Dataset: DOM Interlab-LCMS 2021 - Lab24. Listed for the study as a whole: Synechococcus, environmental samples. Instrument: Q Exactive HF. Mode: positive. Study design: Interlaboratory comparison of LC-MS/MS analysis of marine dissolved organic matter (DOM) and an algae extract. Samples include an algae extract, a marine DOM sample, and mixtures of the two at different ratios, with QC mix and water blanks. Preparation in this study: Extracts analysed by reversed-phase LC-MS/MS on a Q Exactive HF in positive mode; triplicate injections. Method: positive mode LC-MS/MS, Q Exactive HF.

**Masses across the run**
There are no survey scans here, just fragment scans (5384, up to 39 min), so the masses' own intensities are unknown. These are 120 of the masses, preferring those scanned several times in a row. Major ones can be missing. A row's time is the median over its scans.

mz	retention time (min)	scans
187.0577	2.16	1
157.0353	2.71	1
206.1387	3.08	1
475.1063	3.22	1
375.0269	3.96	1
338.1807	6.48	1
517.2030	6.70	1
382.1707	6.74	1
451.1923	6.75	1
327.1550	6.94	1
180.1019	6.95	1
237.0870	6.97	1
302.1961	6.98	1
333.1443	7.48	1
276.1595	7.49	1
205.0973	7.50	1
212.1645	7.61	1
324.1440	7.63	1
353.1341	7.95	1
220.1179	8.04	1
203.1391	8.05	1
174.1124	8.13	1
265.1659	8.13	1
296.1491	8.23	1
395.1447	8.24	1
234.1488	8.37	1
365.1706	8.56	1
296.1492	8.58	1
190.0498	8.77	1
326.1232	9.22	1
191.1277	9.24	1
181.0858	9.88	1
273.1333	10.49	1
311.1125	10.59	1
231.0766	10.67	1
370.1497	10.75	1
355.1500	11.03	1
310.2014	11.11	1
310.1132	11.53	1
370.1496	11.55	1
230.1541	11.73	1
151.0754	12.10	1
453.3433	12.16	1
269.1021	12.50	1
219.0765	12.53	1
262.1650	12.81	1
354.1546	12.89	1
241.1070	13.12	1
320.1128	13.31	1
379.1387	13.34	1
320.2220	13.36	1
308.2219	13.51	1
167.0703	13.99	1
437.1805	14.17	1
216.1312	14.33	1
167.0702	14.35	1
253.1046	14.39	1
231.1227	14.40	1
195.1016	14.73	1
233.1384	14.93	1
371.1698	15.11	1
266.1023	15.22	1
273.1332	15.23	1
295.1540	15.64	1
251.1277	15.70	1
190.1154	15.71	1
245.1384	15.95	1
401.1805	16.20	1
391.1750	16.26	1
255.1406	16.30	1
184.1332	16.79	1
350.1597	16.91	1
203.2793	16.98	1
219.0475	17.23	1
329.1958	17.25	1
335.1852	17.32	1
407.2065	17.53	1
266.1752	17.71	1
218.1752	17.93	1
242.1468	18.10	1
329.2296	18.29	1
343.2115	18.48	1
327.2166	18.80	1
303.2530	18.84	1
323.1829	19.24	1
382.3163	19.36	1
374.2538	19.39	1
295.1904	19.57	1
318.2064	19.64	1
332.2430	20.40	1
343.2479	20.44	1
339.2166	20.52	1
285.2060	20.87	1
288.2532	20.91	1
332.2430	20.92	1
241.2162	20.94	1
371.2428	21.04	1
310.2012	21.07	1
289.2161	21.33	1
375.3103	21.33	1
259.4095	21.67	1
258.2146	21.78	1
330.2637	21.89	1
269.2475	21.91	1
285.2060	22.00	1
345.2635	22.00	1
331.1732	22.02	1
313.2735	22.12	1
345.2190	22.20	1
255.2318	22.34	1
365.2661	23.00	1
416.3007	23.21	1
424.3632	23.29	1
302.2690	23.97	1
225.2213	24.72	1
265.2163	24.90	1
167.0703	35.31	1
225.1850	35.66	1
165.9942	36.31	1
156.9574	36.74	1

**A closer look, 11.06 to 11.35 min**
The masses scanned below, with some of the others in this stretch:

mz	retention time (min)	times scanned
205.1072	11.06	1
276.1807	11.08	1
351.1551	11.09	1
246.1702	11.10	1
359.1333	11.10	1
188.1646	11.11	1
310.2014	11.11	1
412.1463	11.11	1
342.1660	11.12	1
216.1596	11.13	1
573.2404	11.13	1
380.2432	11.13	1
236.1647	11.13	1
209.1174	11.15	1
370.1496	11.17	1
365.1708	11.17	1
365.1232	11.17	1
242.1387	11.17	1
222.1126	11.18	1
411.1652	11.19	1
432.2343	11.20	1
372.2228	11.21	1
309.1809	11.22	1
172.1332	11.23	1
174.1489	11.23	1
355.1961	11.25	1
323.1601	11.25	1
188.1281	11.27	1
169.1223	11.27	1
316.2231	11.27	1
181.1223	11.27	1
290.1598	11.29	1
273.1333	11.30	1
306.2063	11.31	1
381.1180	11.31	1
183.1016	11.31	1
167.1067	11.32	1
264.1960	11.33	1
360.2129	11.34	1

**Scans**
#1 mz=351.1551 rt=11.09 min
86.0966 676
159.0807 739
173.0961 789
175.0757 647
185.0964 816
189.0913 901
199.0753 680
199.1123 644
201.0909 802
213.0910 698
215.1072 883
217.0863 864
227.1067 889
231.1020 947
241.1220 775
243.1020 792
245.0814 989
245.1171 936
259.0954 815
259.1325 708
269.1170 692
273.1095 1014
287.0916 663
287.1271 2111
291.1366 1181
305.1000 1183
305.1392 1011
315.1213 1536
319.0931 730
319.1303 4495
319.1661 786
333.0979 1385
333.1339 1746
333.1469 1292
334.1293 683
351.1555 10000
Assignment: Tentative composition C17H23N2O6+. This scan alone may not settle the call.

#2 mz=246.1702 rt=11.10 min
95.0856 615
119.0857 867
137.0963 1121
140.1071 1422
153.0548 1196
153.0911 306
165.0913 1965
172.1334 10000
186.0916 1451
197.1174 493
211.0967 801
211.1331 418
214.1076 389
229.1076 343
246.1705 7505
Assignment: Composition C12H24NO4+; not identified further. Class: Carboxylic acids and derivatives.
Annotated peaks: m/z 95.0856 C7H11+ | m/z 119.0857 C9H11+ | m/z 137.0963 C9H13O+ | m/z 140.1071 C8H14NO+ | m/z 165.0913 C10H13O2+ | m/z 172.1334 C9H18NO2+ loss of C3H6O2 | m/z 197.1174 C11H17O3+ | m/z 211.1331 C12H19O3+ loss of H2O + NH3 | m/z 246.1705 C12H24NO4+ precursor

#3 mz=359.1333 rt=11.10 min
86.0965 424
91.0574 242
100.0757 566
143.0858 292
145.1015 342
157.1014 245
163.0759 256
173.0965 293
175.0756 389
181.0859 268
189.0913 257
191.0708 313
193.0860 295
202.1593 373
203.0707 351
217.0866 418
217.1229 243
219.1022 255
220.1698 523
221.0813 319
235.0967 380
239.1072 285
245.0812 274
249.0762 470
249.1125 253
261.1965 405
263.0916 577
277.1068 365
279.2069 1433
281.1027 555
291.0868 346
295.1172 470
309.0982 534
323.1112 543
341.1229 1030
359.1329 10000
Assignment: Mass differences fit H2O to 341.1229, 2 H2O to 323.1112, CH2O2 + H2O to 295.1172. Fragments with one fitting formula: 157.1014 C12H13+, 145.1015 C11H13+, 143.0858 C11H11+, 100.0757 C5H10NO+, 86.0965 C5H12N+.

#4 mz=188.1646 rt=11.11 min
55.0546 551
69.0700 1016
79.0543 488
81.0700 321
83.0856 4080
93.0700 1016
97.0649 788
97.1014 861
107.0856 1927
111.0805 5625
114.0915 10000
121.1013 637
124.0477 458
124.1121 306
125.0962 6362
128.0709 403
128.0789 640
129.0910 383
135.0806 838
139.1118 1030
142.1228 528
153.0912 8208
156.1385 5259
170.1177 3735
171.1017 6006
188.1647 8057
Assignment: Likely formula C10H21NO2 ([M+H]+, ion C10H22NO2+).
Annotated peaks: m/z 55.0546 C4H7+ | m/z 69.0700 C5H9+ | m/z 79.0543 C6H7+ | m/z 83.0856 C6H11+ | m/z 93.0700 C7H9+ | m/z 97.0649 C6H9O+ | m/z 97.1014 C7H13+ loss of C3H9NO2 | m/z 107.0856 C8H11+ | m/z 111.0805 C7H11O+ | m/z 114.0915 C6H12NO+ loss of C4H10O | m/z 121.1013 C9H13+ | m/z 125.0962 C8H13O+ | m/z 139.1118 C9H15O+ | m/z 142.1228 C8H16NO+ loss of C2H6O | m/z 156.1385 C9H18NO+ loss of CH4O | m/z 188.1647 C10H22NO2+ precursor

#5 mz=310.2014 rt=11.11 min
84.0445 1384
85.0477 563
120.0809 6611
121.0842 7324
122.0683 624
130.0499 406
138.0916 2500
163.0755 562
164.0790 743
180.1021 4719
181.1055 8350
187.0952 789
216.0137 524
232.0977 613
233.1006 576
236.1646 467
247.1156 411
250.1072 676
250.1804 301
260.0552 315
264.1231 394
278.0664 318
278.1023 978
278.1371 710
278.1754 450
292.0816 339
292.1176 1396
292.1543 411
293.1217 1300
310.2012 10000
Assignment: Fragments with one fitting formula: 138.0916 C8H12NO+, 120.0809 C8H10N+, 84.0445 C4H6NO+.

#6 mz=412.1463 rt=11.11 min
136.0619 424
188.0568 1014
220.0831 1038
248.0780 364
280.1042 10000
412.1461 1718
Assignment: Likely formula C16H21N5O8 ([M+H]+, ion C16H22N5O8+).
Chance of each structure for C16H21N5O8 [M+H]+: COC(=O)CC(Nc1ncnc2c1ncn2C1OC(CO)C(O)C1O)C(=O)OC (in silico), p=0.17 | none of these, p=0.83
Annotated peaks: m/z 136.0619 C5H6N5+ | m/z 188.0568 C8H6N5O+ | m/z 220.0831 C9H10N5O2+ | m/z 280.1042 C11H14N5O4+ | m/z 412.1461 C16H22N5O8+ precursor

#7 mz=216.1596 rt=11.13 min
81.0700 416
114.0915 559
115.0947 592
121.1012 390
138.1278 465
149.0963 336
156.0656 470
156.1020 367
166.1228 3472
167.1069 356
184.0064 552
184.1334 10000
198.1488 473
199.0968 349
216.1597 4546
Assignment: Likely formula C11H21NO3 ([M+H]+, ion C11H22NO3+).
Annotated peaks: m/z 81.0700 C6H9+ | m/z 114.0915 C6H12NO+ | m/z 138.1278 C9H16N+ loss of C2H6O3 | m/z 166.1228 C10H16NO+ | m/z 184.1334 C10H18NO2+ loss of CH4O | m/z 198.1488 C11H20NO2+ loss of H2O | m/z 216.1597 C11H22NO3+ precursor

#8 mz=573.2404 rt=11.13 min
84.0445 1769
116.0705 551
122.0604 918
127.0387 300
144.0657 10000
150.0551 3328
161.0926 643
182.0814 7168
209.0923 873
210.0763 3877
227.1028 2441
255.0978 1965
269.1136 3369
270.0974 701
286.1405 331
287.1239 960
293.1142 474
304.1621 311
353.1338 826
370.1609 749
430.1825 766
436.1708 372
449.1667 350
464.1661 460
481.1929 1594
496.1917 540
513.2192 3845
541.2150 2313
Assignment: Composition C24H37N4O12+; not identified further. Class: Carboxylic acids and derivatives.
Annotated peaks: m/z 84.0445 C4H6NO+ | m/z 116.0705 C5H10NO2+ | m/z 122.0604 C7H8NO+ | m/z 144.0657 C6H10NO3+ | m/z 150.0551 C8H8NO2+ | m/z 161.0926 C6H13N2O3+ | m/z 182.0814 C9H12NO3+ | m/z 209.0923 C10H13N2O3+ | m/z 210.0763 C10H12NO4+ | m/z 227.1028 C10H15N2O4+ | m/z 255.0978 C11H15N2O5+ | m/z 269.1136 C12H17N2O5+ | m/z 270.0974 C12H16NO6+ | m/z 287.1239 C12H19N2O6+ | m/z 293.1142 C14H17N2O5+ | m/z 353.1338 C16H21N2O7+ | m/z 370.1609 C16H24N3O7+ | m/z 430.1825 C18H28N3O9+ | m/z 464.1661 C21H26N3O9+ | m/z 481.1929 C21H29N4O9+ loss of C3H8O3 | m/z 496.1917 C22H30N3O10+ loss of C2H7NO2 | m/z 513.2192 C22H33N4O10+ loss of C2H4O2 | m/z 541.2150 C23H33N4O11+ loss of CH4O

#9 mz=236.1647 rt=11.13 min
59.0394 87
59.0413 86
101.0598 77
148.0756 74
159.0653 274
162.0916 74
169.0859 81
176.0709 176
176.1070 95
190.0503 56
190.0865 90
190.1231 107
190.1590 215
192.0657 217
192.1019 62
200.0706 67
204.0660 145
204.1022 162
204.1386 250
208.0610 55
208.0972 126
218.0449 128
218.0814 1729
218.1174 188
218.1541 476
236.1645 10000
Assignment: Tentative composition C14H22NO2+.

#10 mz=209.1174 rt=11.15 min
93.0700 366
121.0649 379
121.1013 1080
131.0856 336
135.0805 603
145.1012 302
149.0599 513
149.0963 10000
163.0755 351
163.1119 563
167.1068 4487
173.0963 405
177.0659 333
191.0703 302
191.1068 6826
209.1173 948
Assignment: Composition C12H17O3+; not identified further.
Annotated peaks: m/z 121.1013 C9H13+ loss of C3H4O3 | m/z 135.0805 C9H11O+ loss of C3H6O2 | m/z 149.0599 C9H9O2+ loss of C3H8O | m/z 149.0963 C10H13O+ loss of C2H4O2 | m/z 163.1119 C11H15O+ loss of CH2O2 | m/z 167.1068 C10H15O2+ loss of C2H2O | m/z 173.0963 C12H13O+ loss of 2 H2O | m/z 191.1068 C12H15O2+ loss of H2O | m/z 209.1173 C12H17O3+ precursor

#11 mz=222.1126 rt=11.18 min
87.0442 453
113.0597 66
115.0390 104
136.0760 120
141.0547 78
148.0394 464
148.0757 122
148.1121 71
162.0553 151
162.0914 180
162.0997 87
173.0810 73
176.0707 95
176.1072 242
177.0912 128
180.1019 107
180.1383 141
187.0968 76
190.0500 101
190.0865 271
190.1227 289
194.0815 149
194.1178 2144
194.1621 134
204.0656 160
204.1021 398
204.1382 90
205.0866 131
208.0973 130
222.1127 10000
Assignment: Likely formula C12H15NO3 ([M+H]+, ion C12H16NO3+).
Annotated peaks: m/z 87.0442 C4H7O2+ | m/z 115.0390 C5H7O3+ | m/z 136.0760 C8H10NO+ loss of C4H6O2 | m/z 148.0394 C8H6NO2+ loss of C4H10O | m/z 148.0757 C9H10NO+ loss of C3H6O2 | m/z 162.0553 C9H8NO2+ loss of C3H8O | m/z 162.0914 C10H12NO+ loss of C2H4O2 | m/z 176.0707 C10H10NO2+ loss of C2H6O | m/z 176.1072 C11H14NO+ loss of CH2O2 | m/z 177.0912 C11H13O2+ loss of CH3NO | m/z 180.1019 C10H14NO2+ loss of C2H2O | m/z 190.0865 C11H12NO2+ loss of CH4O | m/z 194.0815 C10H12NO3+ loss of C2H4 | m/z 194.1178 C11H16NO2+ loss of CO | m/z 204.1021 C12H14NO2+ loss of H2O | m/z 205.0866 C12H13O3+ loss of NH3 | m/z 208.0973 C11H14NO3+ loss of CH2 | m/z 222.1127 C12H16NO3+ precursor

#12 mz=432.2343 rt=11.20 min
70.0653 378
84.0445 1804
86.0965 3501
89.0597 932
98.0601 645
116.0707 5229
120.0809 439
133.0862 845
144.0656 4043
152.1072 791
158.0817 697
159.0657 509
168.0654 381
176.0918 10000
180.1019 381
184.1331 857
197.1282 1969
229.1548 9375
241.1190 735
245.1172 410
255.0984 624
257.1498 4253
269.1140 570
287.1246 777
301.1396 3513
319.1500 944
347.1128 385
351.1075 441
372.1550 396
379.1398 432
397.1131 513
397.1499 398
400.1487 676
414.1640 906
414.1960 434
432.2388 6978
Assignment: Mass differences fit C8H13NO5 to 229.1548. Candidate ion formulas, none certain: C19H34N3O8+ 0.59. If right, neutral C19H33N3O8, [M+H]+. If C19H34N3O8+: assigned product ions: 319.1500 C13H23N2O7+, 301.1396 C13H21N2O6+, 287.1246 C12H19N2O6+, 269.1140 C12H17N2O5+, 257.1498 C12H21N2O4+, 255.0984 C11H15N2O5+, 241.1190 C11H17N2O4+, 229.1548 C11H21N2O3+, 197.1282 C10H17N2O2+, 184.1331 C10H18NO2+, 176.0918 C7H14NO4+, 159.0657 C7H11O4+, 158.0817 C7H12NO3+, 152.1072 C9H14NO+, 144.0656 C6H10NO3+, 133.0862 C6H13O3+, 120.0809 C8H10N+, 116.0707 C5H10NO2+, 98.0601 C5H8NO+, 89.0597 C4H9O2+, 86.0965 C5H12N+, 84.0445 C4H6NO+.

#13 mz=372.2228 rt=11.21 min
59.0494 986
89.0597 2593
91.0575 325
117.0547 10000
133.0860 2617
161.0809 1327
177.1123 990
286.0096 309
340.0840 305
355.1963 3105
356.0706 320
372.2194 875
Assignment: Likely COC(=O)COCCOCCOCCOCCOCCOCCO (C15H30O9, [M+NH4]+). Class: Carboxylic acids and derivatives.
Chance of each structure for C15H30O9 [M+NH4]+: COC(=O)COCCOCCOCCOCCOCCOCCO, p=0.72 | O=C(O)CCOCCOCCOCCOCCOCCOCCO, p=0.05 | none of these, p=0.23
Annotated peaks: m/z 59.0494 C3H7O+ | m/z 89.0597 C4H9O2+ from *CCOCCO | m/z 117.0547 C5H9O3+ | m/z 133.0860 C6H13O3+ from *CCOCCOCCO | m/z 161.0809 C7H13O4+ | m/z 177.1123 C8H17O4+ from *CCOCCOCCOCCO | m/z 355.1963 C15H31O9+ loss of NH3 | m/z 372.2194 C15H34NO9+ precursor

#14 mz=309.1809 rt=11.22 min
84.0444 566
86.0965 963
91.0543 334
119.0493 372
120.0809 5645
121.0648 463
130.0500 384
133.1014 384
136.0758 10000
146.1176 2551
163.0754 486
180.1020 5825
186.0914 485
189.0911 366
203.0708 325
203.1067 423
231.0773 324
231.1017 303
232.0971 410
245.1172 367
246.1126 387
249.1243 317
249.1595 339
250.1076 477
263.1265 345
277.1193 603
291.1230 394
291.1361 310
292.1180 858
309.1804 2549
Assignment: Likely formula C16H24N2O4 ([M+H]+, ion C16H25N2O4+). Class: Carboxylic acids and derivatives.
Annotated peaks: m/z 84.0444 C4H6NO+ | m/z 86.0965 C5H12N+ | m/z 120.0809 C8H10N+ | m/z 121.0648 C8H9O+ | m/z 136.0758 C8H10NO+ | m/z 146.1176 C7H16NO2+ | m/z 163.0754 C10H11O2+ | m/z 180.1020 C10H14NO2+ | m/z 203.1067 C13H15O2+ | m/z 232.0971 C13H14NO3+ | m/z 250.1076 C13H16NO4+ loss of C3H9N | m/z 309.1804 C16H25N2O4+ precursor

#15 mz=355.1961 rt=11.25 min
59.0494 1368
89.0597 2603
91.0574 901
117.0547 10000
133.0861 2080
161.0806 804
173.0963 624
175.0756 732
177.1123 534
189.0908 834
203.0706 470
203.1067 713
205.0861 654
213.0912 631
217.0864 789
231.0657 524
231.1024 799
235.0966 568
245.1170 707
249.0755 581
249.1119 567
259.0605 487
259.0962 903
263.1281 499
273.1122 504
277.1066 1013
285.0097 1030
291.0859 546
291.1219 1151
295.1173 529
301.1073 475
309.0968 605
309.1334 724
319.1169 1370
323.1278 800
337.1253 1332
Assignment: Comes out with scan 13, and together they fit one molecule, C15H30O9, as [M+NH4]+ there and [M+H]+ here. Tentatively COC(=O)COCCOCCOCCOCCOCCOCCO or a related isomer (C15H30O9, [M+H]+). Class: Carboxylic acids and derivatives.
Chance of each structure for C15H30O9 [M+H]+: COC(=O)COCCOCCOCCOCCOCCOCCO, p=0.27 | none of these, p=0.73
Annotated peaks: m/z 59.0494 C3H7O+ | m/z 89.0597 C4H9O2+ | m/z 117.0547 C5H9O3+ | m/z 133.0861 C6H13O3+ | m/z 161.0806 C7H13O4+ | m/z 173.0963 C12H13O+ | m/z 175.0756 C11H11O2+ | m/z 177.1123 C8H17O4+ | m/z 189.0908 C12H13O2+

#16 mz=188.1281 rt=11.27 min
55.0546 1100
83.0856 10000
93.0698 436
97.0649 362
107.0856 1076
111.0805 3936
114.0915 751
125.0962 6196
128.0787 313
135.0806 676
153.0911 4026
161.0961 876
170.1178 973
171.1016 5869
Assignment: Likely formula C9H14O3 ([M+NH4]+, ion C9H18NO3+).
Annotated peaks: m/z 55.0546 C4H7+ | m/z 83.0856 C6H11+ | m/z 93.0698 C7H9+ | m/z 107.0856 C8H11+ | m/z 111.0805 C7H11O+ loss of C2H7NO2 | m/z 125.0962 C8H13O+ loss of CH5NO2 | m/z 135.0806 C9H11O+ loss of 2 H2O + NH3 | m/z 153.0911 C9H13O2+ loss of H2O + NH3 | m/z 170.1178 C9H16NO2+ loss of H2O | m/z 171.1016 C9H15O3+ loss of NH3

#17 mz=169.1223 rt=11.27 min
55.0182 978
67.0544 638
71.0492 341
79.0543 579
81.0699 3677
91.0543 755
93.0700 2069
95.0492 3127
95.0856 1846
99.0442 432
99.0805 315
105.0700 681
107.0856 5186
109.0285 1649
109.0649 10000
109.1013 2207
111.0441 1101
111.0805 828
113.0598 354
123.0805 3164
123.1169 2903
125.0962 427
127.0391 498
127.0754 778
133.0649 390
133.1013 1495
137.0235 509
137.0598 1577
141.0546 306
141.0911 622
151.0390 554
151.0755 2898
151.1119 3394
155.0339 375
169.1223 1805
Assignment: Composition C10H17O2+; not identified further.
Annotated peaks: m/z 55.0182 C3H3O+ | m/z 67.0544 C5H7+ | m/z 79.0543 C6H7+ loss of C4H10O2 | m/z 81.0699 C6H9+ loss of C4H8O2 | m/z 91.0543 C7H7+ | m/z 93.0700 C7H9+ loss of C3H8O2 | m/z 95.0492 C6H7O+ loss of C4H10O | m/z 95.0856 C7H11+ loss of C3H6O2 | m/z 99.0442 C5H7O2+ loss of C5H10 | m/z 105.0700 C8H9+ | m/z 107.0856 C8H11+ loss of C2H6O2 | m/z 109.0649 C7H9O+ loss of C3H8O | m/z 109.1013 C8H13+ loss of C2H4O2 | m/z 111.0441 C6H7O2+ loss of C4H10 | m/z 111.0805 C7H11O+ loss of C3H6O | m/z 123.0805 C8H11O+ loss of C2H6O | m/z 123.1169 C9H15+ loss of CH2O2 | m/z 125.0962 C8H13O+ loss of C2H4O | m/z 127.0754 C7H11O2+ loss of C3H6 | m/z 133.1013 C10H13+ loss of 2 H2O | m/z 141.0911 C8H13O2+ loss of C2H4 | m/z 151.1119 C10H15O+ loss of H2O | m/z 169.1223 C10H17O2+ precursor

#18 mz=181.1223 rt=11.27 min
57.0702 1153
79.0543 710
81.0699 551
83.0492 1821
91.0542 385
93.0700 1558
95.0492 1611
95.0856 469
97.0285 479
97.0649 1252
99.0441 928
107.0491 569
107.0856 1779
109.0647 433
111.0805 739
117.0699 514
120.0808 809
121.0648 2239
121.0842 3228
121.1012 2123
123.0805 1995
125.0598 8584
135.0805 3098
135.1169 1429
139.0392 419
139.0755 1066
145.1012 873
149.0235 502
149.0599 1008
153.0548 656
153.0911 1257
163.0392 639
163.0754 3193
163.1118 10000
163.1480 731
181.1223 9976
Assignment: Likely formula C11H16O2 ([M+H]+, ion C11H17O2+).
Annotated peaks: m/z 57.0702 C4H9+ | m/z 79.0543 C6H7+ | m/z 81.0699 C6H9+ | m/z 83.0492 C5H7O+ loss of C6H10O | m/z 93.0700 C7H9+ loss of C4H8O2 | m/z 95.0492 C6H7O+ loss of C5H10O | m/z 95.0856 C7H11+ loss of C4H6O2 | m/z 97.0285 C5H5O2+ loss of C6H12 | m/z 97.0649 C6H9O+ loss of C5H8O | m/z 99.0441 C5H7O2+ loss of C6H10 | m/z 107.0491 C7H7O+ loss of C4H10O | m/z 107.0856 C8H11+ loss of C3H6O2 | m/z 109.0647 C7H9O+ loss of C4H8O | m/z 111.0805 C7H11O+ loss of C4H6O | m/z 117.0699 C9H9+ | m/z 121.0648 C8H9O+ loss of C3H8O | m/z 121.1012 C9H13+ loss of C2H4O2 | m/z 123.0805 C8H11O+ loss of C3H6O | m/z 125.0598 C7H9O2+ loss of C4H8 | m/z 135.0805 C9H11O+ loss of C2H6O | m/z 135.1169 C10H15+ loss of CH2O2 | m/z 139.0755 C8H11O2+ loss of C3H6 | m/z 145.1012 C11H13+ loss of 2 H2O | m/z 153.0911 C9H13O2+ loss of C2H4 | m/z 163.1118 C11H15O+ loss of H2O | m/z 181.1223 C11H17O2+ precursor

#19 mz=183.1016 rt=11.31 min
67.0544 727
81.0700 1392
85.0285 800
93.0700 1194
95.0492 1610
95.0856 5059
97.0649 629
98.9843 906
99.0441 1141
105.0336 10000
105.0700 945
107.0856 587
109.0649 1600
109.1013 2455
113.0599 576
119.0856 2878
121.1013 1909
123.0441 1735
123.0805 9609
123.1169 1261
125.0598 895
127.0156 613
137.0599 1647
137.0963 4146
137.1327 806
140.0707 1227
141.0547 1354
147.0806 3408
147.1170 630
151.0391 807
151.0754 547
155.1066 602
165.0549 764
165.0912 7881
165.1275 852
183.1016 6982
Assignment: Likely formula C10H14O3 ([M+H]+, ion C10H15O3+).
Annotated peaks: m/z 67.0544 C5H7+ | m/z 81.0700 C6H9+ | m/z 85.0285 C4H5O2+ loss of C6H10O | m/z 93.0700 C7H9+ loss of C3H6O3 | m/z 95.0492 C6H7O+ loss of C4H8O2 | m/z 95.0856 C7H11+ loss of C3H4O3 | m/z 97.0649 C6H9O+ loss of C4H6O2 | m/z 99.0441 C5H7O2+ loss of C5H8O | m/z 105.0336 C7H5O+ | m/z 105.0700 C8H9+ loss of C2H6O3 | m/z 107.0856 C8H11+ loss of C2H4O3 | m/z 109.0649 C7H9O+ loss of C3H6O2 | m/z 109.1013 C8H13+ loss of C2H2O3 | m/z 113.0599 C6H9O2+ loss of C4H6O | m/z 119.0856 C9H11+ loss of CH2O2 + H2O | m/z 121.1013 C9H13+ loss of CH2O3 | m/z 123.0441 C7H7O2+ loss of C3H8O | m/z 123.0805 C8H11O+ loss of C2H4O2 | m/z 125.0598 C7H9O2+ loss of C3H6O | m/z 137.0599 C8H9O2+ loss of C2H6O | m/z 137.0963 C9H13O+ loss of CH2O2 | m/z 141.0547 C7H9O3+ loss of C3H6 | m/z 147.0806 C10H11O+ loss of 2 H2O | m/z 151.0754 C9H11O2+ loss of CH4O | m/z 155.1066 C9H15O2+ loss of CO | m/z 165.0912 C10H13O2+ loss of H2O | m/z 183.1016 C10H15O3+ precursor

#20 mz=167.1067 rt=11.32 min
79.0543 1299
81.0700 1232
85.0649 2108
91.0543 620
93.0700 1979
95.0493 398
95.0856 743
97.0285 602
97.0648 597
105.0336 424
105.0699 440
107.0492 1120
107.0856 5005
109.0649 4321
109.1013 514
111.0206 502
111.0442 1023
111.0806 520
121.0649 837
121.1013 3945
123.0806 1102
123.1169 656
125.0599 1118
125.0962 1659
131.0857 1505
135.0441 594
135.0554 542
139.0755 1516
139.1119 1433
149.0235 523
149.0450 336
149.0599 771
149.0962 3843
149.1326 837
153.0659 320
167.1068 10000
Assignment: Composition C10H15O2+; not identified further.
Annotated peaks: m/z 79.0543 C6H7+ loss of C4H8O2 | m/z 81.0700 C6H9+ loss of C4H6O2 | m/z 85.0649 C5H9O+ loss of C5H6O | m/z 91.0543 C7H7+ loss of C3H8O2 | m/z 93.0700 C7H9+ loss of C3H6O2 | m/z 95.0493 C6H7O+ loss of C4H8O | m/z 95.0856 C7H11+ loss of C3H4O2 | m/z 97.0285 C5H5O2+ loss of C5H10 | m/z 97.0648 C6H9O+ loss of C4H6O | m/z 105.0336 C7H5O+ | m/z 105.0699 C8H9+ loss of C2H6O2 | m/z 107.0492 C7H7O+ loss of C3H8O | m/z 107.0856 C8H11+ loss of C2H4O2 | m/z 109.0649 C7H9O+ loss of C3H6O | m/z 109.1013 C8H13+ loss of C2H2O2 | m/z 111.0442 C6H7O2+ loss of C4H8 | m/z 111.0806 C7H11O+ loss of C3H4O | m/z 121.0649 C8H9O+ loss of C2H6O | m/z 121.1013 C9H13+ loss of CH2O2 | m/z 123.0806 C8H11O+ loss of C2H4O | m/z 123.1169 C9H15+ loss of CO2 | m/z 125.0599 C7H9O2+ loss of C3H6 | m/z 125.0962 C8H13O+ loss of C2H2O | m/z 131.0857 C10H11+ loss of 2 H2O | m/z 139.0755 C8H11O2+ loss of C2H4 | m/z 139.1119 C9H15O+ loss of CO | m/z 149.0962 C10H13O+ loss of H2O | m/z 167.1068 C10H15O2+ precursor

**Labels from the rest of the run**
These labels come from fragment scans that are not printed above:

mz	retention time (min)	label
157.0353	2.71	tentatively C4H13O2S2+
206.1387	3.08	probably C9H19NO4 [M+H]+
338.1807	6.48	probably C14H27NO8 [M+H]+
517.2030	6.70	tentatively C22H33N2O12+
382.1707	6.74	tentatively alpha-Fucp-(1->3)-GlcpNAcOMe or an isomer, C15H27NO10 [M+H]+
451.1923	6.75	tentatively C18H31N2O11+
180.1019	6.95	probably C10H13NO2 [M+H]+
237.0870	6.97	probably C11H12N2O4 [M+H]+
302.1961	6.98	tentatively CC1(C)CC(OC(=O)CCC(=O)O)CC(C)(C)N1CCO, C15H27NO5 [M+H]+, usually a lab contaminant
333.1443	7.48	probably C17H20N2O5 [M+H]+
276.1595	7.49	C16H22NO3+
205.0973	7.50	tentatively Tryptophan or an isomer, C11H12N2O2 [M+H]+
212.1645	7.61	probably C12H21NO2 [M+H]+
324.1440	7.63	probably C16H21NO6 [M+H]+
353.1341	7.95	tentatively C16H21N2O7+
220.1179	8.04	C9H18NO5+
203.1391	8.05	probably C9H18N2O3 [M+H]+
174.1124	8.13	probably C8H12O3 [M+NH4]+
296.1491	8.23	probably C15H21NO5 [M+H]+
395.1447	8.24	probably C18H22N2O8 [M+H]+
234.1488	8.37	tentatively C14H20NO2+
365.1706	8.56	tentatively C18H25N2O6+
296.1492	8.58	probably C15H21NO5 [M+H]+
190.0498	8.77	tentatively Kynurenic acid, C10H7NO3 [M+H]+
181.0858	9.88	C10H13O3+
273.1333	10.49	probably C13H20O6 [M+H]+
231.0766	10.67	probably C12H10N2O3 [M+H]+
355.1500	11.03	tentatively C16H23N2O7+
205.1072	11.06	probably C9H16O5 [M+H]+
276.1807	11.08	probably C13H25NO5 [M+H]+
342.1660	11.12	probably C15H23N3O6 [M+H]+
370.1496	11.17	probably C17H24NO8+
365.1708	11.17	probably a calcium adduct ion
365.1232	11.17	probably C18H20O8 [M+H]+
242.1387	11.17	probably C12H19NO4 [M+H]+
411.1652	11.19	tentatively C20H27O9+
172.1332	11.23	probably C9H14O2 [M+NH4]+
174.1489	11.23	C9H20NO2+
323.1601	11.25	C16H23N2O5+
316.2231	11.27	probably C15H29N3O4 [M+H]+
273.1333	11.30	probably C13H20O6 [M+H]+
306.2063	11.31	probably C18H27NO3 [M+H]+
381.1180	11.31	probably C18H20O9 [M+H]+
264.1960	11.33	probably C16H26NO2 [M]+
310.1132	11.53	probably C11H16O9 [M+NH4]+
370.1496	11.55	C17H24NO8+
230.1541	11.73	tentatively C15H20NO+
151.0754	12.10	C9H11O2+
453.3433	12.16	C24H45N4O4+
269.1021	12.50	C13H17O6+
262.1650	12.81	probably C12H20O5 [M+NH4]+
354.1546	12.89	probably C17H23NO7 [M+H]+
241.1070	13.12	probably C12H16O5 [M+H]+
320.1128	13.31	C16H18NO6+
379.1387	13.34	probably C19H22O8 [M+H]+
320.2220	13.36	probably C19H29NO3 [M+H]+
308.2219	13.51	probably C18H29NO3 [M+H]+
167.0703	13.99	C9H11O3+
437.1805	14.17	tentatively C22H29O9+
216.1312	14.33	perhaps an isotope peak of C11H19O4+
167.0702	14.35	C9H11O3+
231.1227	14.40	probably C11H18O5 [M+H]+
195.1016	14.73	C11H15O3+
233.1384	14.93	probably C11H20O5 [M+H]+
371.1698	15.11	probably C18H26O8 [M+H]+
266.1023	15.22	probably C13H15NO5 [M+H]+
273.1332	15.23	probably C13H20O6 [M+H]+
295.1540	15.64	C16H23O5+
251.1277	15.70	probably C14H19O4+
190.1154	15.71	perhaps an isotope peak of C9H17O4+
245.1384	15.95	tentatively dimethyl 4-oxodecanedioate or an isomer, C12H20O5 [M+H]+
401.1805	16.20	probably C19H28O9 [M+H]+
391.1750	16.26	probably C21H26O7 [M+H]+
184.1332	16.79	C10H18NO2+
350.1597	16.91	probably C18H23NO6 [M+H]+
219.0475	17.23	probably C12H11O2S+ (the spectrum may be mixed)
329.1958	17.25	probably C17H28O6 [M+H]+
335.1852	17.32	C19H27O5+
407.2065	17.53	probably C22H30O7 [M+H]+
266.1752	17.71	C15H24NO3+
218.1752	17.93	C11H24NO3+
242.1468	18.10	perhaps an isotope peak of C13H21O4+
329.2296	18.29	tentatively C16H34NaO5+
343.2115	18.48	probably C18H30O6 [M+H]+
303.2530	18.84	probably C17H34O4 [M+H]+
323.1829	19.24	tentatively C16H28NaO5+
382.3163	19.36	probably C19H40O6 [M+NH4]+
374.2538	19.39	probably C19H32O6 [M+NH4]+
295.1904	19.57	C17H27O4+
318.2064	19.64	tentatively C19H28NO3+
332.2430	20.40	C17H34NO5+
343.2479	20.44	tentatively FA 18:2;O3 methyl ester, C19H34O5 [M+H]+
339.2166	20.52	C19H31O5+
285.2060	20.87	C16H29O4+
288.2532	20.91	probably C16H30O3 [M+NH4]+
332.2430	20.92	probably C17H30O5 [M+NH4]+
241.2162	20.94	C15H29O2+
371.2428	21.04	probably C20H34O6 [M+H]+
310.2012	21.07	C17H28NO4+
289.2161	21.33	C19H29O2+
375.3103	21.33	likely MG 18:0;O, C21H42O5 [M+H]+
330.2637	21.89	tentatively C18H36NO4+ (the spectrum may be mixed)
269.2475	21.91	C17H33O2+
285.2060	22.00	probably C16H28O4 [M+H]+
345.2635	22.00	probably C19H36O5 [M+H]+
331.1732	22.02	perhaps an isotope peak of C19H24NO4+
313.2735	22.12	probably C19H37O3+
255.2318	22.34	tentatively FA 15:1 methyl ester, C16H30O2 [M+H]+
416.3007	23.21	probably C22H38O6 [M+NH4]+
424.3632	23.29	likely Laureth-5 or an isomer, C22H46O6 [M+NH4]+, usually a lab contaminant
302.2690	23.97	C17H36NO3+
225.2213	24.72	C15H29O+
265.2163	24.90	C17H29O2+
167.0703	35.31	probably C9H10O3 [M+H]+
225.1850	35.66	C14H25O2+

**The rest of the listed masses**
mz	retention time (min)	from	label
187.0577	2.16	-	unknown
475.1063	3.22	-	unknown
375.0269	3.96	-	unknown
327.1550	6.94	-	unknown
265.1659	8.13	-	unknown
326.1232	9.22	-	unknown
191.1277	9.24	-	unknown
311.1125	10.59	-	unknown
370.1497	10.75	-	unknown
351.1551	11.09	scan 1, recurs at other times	tentatively C17H23N2O6+ (perhaps background, or a peak's tail)
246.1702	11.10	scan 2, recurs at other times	C12H24NO4+ (perhaps background, or a peak's tail)
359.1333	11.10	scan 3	unknown
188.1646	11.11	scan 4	probably C10H21NO2 [M+H]+
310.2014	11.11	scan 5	unknown
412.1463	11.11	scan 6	probably C16H21N5O8 [M+H]+
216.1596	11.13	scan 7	probably C11H21NO3 [M+H]+
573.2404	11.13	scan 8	C24H37N4O12+
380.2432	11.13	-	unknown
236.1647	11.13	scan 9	tentatively C14H22NO2+
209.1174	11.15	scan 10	C12H17O3+
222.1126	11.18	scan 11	probably C12H15NO3 [M+H]+
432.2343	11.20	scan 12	unknown
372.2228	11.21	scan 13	likely COC(=O)COCCOCCOCCOCCOCCOCCO, C15H30O9 [M+NH4]+, usually a lab contaminant
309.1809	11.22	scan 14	probably C16H24N2O4 [M+H]+
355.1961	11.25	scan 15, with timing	probably [M+H]+ of the molecule that gives 372.2228 (likely COC(=O)COCCOCCOCCOCCOCCOCCO), usually a lab contaminant
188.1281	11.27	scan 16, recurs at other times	probably C9H14O3 [M+NH4]+ (perhaps background, or a peak's tail)
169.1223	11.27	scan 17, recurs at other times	C10H17O2+ (perhaps background, or a peak's tail)
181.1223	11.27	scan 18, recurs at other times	probably C11H16O2 [M+H]+ (perhaps background, or a peak's tail)
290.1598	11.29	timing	probably [M+NH4]+ of the molecule that gives 273.1333 (C13H20O6)
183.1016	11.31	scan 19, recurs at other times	probably C10H14O3 [M+H]+ (perhaps background, or a peak's tail)
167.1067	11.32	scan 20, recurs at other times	C10H15O2+ (perhaps background, or a peak's tail)
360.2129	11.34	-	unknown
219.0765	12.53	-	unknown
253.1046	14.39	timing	probably [M+Na]+ of the molecule that gives 231.1227 (C11H18O5)
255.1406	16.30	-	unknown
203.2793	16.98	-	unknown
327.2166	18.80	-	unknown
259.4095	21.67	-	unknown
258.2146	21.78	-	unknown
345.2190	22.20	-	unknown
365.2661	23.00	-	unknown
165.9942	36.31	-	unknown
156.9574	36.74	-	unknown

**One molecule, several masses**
- At 11.21 min, 2 masses probably come from one molecule, likely COC(=O)COCCOCCOCCOCCOCCOCCO (C15H30O9), usually a lab contaminant: 372.2228 [M+NH4]+ and 355.1961 [M+H]+.
- At 11.30 min, 2 masses probably come from one molecule, C13H20O6: 273.1333 [M+H]+ and 290.1598 [M+NH4]+.
- At 14.40 min, 2 masses probably come from one molecule, C11H18O5: 231.1227 [M+H]+ and 253.1046 [M+Na]+.